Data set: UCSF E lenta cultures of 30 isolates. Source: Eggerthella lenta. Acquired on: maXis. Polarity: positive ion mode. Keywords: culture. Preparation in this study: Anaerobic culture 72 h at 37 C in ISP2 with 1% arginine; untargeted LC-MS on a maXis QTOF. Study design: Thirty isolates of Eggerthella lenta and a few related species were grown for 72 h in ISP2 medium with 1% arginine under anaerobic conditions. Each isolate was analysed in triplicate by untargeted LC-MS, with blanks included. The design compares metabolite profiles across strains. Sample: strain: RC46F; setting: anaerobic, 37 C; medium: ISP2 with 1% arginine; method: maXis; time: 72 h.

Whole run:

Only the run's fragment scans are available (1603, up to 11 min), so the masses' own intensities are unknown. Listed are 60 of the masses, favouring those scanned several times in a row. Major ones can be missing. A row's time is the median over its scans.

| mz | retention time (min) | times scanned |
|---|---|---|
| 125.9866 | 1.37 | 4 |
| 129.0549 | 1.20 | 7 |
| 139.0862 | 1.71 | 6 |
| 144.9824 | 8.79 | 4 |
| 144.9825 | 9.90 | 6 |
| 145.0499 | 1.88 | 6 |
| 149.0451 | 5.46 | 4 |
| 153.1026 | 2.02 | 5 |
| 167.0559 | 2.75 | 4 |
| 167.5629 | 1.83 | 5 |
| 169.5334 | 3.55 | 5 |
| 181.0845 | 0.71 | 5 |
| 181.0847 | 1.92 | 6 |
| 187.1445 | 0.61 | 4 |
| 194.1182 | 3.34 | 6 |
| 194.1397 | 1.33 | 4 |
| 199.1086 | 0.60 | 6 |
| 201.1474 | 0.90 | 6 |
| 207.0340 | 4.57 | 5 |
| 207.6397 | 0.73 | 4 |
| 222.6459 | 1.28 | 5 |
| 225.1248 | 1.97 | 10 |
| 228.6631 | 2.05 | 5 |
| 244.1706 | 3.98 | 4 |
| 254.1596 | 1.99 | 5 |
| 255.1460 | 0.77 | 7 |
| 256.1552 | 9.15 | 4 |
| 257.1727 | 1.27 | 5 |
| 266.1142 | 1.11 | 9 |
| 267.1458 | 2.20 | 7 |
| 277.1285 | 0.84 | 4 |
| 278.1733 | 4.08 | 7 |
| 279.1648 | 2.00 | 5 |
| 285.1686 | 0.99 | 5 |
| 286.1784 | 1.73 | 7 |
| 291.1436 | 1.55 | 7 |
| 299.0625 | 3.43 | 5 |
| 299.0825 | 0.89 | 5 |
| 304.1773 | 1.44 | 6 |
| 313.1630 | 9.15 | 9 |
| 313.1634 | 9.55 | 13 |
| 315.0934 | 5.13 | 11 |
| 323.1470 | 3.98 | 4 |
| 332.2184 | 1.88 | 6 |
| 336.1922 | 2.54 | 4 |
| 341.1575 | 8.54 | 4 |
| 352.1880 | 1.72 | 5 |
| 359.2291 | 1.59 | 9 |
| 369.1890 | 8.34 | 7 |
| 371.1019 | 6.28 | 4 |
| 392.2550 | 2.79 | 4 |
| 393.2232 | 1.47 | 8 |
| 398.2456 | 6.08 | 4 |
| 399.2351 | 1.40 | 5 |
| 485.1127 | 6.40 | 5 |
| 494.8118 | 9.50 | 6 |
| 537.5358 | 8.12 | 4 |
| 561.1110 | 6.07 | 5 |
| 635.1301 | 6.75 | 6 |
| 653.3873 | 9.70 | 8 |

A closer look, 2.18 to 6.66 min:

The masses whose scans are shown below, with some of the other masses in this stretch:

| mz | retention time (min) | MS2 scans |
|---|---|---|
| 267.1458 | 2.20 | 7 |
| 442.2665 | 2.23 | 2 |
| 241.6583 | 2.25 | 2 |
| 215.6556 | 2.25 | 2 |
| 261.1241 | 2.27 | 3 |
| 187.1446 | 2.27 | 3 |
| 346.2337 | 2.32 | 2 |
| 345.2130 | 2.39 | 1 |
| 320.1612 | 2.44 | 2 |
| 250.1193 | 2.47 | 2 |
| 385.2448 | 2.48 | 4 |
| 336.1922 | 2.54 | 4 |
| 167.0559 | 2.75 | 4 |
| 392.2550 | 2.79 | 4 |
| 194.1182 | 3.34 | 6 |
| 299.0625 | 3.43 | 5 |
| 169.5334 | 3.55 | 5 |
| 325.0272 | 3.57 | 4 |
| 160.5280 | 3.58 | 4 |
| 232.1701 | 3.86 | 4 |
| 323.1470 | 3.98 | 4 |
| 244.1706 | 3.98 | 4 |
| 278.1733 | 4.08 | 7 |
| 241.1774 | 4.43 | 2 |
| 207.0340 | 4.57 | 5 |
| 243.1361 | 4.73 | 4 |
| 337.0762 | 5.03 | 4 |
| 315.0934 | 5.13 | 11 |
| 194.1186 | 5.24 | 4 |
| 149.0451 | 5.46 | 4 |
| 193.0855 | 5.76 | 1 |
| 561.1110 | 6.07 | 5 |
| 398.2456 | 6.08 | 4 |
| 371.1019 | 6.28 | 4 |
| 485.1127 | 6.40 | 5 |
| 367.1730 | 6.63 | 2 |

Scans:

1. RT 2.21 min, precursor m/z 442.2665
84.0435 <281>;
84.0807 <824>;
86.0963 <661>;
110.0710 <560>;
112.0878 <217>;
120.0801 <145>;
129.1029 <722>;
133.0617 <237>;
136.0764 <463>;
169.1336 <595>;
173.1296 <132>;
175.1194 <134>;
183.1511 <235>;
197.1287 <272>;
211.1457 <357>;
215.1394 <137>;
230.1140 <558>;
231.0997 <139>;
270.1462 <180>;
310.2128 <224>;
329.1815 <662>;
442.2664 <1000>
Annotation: C20H36N5O6+; most likely C20H35N5O6 as [M+H]+. No structure assigned.
Assigned peaks: m/z 84.0807 C5H10N+; m/z 86.0963 C5H12N+; m/z 110.0710 C5H8N3+; m/z 112.0878 C5H10N3+; m/z 120.0801 C8H10N+; m/z 129.1029 C6H13N2O+; m/z 133.0617 C4H9N2O3+; m/z 136.0764 C8H10NO+; m/z 169.1336 C9H17N2O+; m/z 173.1296 C8H17N2O2+; m/z 175.1194 C6H15N4O2+; m/z 197.1287 C10H17N2O2+; m/z 211.1457 C11H19N2O2+; m/z 215.1394 C10H19N2O3+; m/z 230.1140 C9H16N3O4+; m/z 231.0997 C12H13N3O2+•; m/z 270.1462 C12H20N3O4+; m/z 310.2128 C16H28N3O3+; m/z 329.1815 C14H25N4O5+; m/z 442.2664 C20H36N5O6+ (precursor)

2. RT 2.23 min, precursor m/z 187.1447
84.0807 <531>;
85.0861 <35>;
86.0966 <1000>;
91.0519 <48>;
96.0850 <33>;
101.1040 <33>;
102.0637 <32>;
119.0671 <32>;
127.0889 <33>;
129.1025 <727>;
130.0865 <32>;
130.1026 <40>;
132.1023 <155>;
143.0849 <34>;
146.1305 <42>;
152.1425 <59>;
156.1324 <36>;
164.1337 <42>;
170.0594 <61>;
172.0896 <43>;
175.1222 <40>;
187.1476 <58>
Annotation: C9H19N2O2+; most likely C9H18N2O2 as [M+H]+. No structure assigned.
Assigned peaks: m/z 84.0807 C5H10N+; m/z 86.0966 C5H12N+; m/z 129.1025 C6H13N2O+; m/z 132.1023 C6H14NO2+

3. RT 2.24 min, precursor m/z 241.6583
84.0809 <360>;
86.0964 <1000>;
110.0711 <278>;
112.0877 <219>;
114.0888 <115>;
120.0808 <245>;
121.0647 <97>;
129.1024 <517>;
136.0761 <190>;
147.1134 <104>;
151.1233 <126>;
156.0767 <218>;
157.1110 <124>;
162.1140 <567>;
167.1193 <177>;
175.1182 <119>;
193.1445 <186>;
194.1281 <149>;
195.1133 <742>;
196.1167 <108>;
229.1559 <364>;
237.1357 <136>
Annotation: Unassigned.

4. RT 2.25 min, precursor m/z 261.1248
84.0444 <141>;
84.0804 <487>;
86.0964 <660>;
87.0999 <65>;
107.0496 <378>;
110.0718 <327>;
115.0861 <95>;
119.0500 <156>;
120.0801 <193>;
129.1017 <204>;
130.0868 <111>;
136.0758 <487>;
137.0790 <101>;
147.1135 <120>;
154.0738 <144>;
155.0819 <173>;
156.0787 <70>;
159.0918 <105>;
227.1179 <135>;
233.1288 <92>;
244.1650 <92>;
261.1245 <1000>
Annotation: [M+H]+ of C14H16N2O3; a weak lead is cyclo(tyrosyl-prolyl), O=C1NC(Cc2ccc(O)cc2)C(=O)N2CCCC12 or something close to it. Class: Carboxylic acids and derivatives.
Assigned peaks: m/z 84.0444 C4H6NO+; m/z 84.0804 C5H10N+; m/z 86.0964 C5H12N+; m/z 107.0496 C7H7O+; m/z 115.0861 C5H11N2O+; m/z 119.0500 C8H7O+; m/z 120.0801 C8H10N+; m/z 129.1017 C6H13N2O+; m/z 130.0868 C6H12NO2+; m/z 136.0758 C8H10NO+; m/z 154.0738 C7H10N2O2+•; m/z 155.0819 C7H11N2O2+; m/z 159.0918 C10H11N2+; m/z 233.1288 C13H17N2O2+; m/z 261.1245 C14H17N2O3+ (precursor)

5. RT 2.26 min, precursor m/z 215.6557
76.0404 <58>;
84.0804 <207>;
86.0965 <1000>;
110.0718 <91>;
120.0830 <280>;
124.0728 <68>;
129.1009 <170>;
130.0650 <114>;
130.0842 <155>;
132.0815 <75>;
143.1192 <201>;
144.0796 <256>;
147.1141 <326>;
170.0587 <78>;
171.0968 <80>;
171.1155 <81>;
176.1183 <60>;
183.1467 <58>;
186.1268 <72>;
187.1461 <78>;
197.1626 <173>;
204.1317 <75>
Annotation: Not annotated.

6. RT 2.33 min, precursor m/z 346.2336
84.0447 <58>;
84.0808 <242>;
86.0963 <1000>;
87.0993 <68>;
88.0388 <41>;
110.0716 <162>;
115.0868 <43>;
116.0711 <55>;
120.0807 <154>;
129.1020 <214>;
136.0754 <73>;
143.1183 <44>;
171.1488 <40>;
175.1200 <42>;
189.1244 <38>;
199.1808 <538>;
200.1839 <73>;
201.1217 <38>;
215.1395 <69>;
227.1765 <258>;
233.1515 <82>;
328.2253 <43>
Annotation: C16H32N3O5+; most likely C16H31N3O5 as [M+H]+. No structure assigned. Class: Polypeptides.
Assigned peaks: m/z 84.0447 C4H6NO+; m/z 84.0808 C5H10N+; m/z 86.0963 C5H12N+; m/z 88.0388 C3H6NO2+; m/z 110.0716 C5H8N3+; m/z 115.0868 C5H11N2O+; m/z 116.0711 C5H10NO2+; m/z 120.0807 C8H10N+; m/z 129.1020 C6H13N2O+; m/z 136.0754 C8H10NO+; m/z 143.1183 C7H15N2O+; m/z 199.1808 C11H23N2O+; m/z 215.1395 C10H19N2O3+; m/z 227.1765 C12H23N2O2+; m/z 233.1515 C10H21N2O4+; m/z 328.2253 C16H30N3O4+

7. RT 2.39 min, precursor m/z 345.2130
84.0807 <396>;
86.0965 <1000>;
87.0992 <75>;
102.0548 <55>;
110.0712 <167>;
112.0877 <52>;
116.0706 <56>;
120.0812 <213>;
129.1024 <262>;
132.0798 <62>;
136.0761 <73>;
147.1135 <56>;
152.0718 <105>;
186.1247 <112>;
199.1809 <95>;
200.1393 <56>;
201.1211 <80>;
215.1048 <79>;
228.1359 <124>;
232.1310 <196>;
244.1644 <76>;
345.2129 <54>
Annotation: C15H29N4O5+; most likely C15H28N4O5 as [M+H]+. No structure assigned.
Assigned peaks: m/z 84.0807 C5H10N+; m/z 86.0965 C5H12N+; m/z 102.0548 C4H8NO2+; m/z 110.0712 C5H8N3+; m/z 112.0877 C5H10N3+; m/z 116.0706 C5H10NO2+; m/z 120.0812 C8H10N+; m/z 129.1024 C6H13N2O+; m/z 136.0761 C8H10NO+; m/z 147.1135 C6H15N2O2+; m/z 152.0718 C8H10NO2+; m/z 186.1247 C8H16N3O2+; m/z 199.1809 C11H23N2O+; m/z 200.1393 C9H18N3O2+; m/z 345.2129 C15H29N4O5+ (precursor)

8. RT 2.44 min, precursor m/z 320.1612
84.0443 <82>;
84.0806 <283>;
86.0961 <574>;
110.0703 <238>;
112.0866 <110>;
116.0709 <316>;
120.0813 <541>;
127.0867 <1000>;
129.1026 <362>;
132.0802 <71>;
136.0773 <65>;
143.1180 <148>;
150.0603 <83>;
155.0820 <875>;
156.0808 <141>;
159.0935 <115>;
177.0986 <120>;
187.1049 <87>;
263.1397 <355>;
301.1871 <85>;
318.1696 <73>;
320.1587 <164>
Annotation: C16H22N3O4+; most likely C16H21N3O4 as [M+H]+. No structure assigned.
Candidates for C16H21N3O4 [M+H]+, with the chance of each: 0.10 Gly-Phe-Pro, NCC(=O)NC(Cc1ccccc1)C(=O)N1CCCC1C(=O)O; 0.10 Gly-Pro-Phe, NCC(=O)N1CCCC1C(=O)NC(Cc1ccccc1)C(=O)O; 0.80 none of these
Assigned peaks: m/z 84.0443 C4H6NO+; m/z 84.0806 C5H10N+; m/z 86.0961 C5H12N+; m/z 112.0866 C5H10N3+; m/z 116.0709 C5H10NO2+; m/z 120.0813 C8H10N+; m/z 127.0867 C6H11N2O+; m/z 129.1026 C6H13N2O+; m/z 132.0802 C9H10N+; m/z 143.1180 C7H15N2O+; m/z 155.0820 C7H11N2O2+; m/z 156.0808 C11H10N+; m/z 263.1397 C14H19N2O3+; m/z 320.1587 C16H22N3O4+ (precursor)

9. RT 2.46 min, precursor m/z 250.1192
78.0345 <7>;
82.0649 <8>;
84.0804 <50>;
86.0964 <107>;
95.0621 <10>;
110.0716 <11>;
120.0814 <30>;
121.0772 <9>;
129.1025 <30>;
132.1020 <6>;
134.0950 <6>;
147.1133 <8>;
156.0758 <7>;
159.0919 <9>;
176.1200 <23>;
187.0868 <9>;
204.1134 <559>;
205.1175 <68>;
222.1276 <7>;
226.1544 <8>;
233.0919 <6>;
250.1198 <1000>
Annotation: Best ion formula, uncertain: C12H16N3O3+.
Assigned peaks: m/z 84.0804 C5H10N+; m/z 86.0964 C5H12N+; m/z 120.0814 C8H10N+; m/z 129.1025 C6H13N2O+; m/z 204.1134 C11H14N3O+; m/z 250.1198 C12H16N3O3+ (precursor)

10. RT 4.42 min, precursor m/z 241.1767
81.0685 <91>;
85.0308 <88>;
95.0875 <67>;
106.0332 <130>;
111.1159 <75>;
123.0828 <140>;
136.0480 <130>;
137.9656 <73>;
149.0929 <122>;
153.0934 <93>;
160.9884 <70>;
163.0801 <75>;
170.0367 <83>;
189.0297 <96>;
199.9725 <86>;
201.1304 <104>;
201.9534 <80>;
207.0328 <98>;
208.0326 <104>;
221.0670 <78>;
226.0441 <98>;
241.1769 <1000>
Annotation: Best ion formula, uncertain: C12H26NaO3+. A better scan would help confirm this.

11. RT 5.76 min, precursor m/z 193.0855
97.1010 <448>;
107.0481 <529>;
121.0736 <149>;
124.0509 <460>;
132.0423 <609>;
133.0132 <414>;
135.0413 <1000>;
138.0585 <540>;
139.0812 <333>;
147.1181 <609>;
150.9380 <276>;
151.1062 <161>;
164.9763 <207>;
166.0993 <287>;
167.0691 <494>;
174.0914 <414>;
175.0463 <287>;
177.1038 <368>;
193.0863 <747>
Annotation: No annotation.

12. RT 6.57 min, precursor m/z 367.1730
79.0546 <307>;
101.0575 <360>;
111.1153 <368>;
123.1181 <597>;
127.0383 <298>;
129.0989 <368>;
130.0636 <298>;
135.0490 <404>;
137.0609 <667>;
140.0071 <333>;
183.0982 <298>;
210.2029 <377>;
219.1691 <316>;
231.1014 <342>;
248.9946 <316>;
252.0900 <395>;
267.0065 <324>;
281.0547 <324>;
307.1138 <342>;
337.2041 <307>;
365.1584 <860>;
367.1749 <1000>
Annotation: Fragments with one fitting formula: 137.0609 C8H9O2+, 79.0546 C6H7+.

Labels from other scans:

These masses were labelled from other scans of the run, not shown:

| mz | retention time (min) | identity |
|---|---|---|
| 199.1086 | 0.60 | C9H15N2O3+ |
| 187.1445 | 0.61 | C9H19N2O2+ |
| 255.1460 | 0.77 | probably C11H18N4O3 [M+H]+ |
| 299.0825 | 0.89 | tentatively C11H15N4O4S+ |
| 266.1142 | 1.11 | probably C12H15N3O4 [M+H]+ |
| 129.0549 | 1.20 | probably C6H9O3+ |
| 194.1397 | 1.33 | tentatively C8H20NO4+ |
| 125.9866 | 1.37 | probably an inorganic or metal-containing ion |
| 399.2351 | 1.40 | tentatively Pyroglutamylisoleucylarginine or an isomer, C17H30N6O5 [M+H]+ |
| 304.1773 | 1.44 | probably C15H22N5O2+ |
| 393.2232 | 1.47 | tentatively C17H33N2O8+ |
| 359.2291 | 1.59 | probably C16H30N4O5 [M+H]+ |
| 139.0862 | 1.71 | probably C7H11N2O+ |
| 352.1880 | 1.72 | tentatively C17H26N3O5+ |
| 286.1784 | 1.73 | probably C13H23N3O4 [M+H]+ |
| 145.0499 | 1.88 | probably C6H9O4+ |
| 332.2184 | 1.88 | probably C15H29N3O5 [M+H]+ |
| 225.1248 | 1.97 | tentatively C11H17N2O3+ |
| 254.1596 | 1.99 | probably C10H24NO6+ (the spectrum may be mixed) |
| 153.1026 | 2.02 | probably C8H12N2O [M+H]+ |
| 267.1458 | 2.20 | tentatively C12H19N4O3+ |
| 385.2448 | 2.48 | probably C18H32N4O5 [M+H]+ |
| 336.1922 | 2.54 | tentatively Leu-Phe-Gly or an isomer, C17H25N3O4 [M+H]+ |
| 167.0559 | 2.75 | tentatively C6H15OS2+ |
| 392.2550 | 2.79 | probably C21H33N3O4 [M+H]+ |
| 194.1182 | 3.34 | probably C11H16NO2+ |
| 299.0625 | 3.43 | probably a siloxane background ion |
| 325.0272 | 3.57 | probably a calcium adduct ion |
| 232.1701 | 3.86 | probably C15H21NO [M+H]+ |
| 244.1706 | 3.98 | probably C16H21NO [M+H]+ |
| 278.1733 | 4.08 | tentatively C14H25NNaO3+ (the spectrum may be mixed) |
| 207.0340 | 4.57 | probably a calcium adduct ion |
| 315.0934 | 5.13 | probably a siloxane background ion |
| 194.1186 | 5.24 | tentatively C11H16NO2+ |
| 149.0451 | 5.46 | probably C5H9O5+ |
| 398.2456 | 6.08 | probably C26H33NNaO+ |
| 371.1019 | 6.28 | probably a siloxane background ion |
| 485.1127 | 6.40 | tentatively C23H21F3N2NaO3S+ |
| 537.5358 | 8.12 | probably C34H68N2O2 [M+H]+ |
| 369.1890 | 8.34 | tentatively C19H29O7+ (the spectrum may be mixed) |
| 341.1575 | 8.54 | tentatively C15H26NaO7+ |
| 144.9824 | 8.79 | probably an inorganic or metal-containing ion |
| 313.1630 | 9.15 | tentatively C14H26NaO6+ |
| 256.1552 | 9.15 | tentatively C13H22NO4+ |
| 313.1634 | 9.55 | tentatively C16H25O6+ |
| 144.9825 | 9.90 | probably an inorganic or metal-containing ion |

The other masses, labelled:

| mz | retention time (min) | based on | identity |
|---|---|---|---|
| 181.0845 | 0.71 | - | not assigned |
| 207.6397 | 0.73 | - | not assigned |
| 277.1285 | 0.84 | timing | probably [M+Na]+ of the molecule that gives 255.1460 (C11H18N4O3) |
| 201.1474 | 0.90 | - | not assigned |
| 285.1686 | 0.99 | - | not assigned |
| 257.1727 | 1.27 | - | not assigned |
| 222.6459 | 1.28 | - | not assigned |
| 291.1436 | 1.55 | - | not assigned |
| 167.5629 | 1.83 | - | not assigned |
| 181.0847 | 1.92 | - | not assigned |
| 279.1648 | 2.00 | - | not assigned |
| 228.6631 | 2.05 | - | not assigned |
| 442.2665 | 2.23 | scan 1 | probably C20H35N5O6 [M+H]+ |
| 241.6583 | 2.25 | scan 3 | not assigned |
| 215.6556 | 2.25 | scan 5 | not assigned |
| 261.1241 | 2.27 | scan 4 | tentatively cyclo(tyrosyl-prolyl) or an isomer, C14H16N2O3 [M+H]+ |
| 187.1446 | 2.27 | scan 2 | probably C9H18N2O2 [M+H]+ |
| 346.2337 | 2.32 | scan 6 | probably C16H31N3O5 [M+H]+ |
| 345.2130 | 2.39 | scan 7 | probably C15H28N4O5 [M+H]+ |
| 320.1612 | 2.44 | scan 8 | probably C16H21N3O4 [M+H]+ |
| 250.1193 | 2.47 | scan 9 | tentatively C12H16N3O3+ |
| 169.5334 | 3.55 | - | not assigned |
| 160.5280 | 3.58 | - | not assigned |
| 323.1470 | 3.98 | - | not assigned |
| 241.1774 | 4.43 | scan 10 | tentatively C12H26NaO3+ |
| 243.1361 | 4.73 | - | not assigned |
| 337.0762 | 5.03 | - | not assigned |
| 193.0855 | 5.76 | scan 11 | not assigned |
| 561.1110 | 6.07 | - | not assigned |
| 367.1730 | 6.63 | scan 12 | not assigned |
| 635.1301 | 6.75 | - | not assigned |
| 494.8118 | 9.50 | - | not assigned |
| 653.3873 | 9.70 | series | likely a PEG-type polymer or detergent, in a series 44.026 Da apart in neutral mass |

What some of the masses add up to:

- At 0.77 min, 2 masses probably come from one molecule, C11H18N4O3: 255.1460 [M+H]+ and 277.1285 [M+Na]+.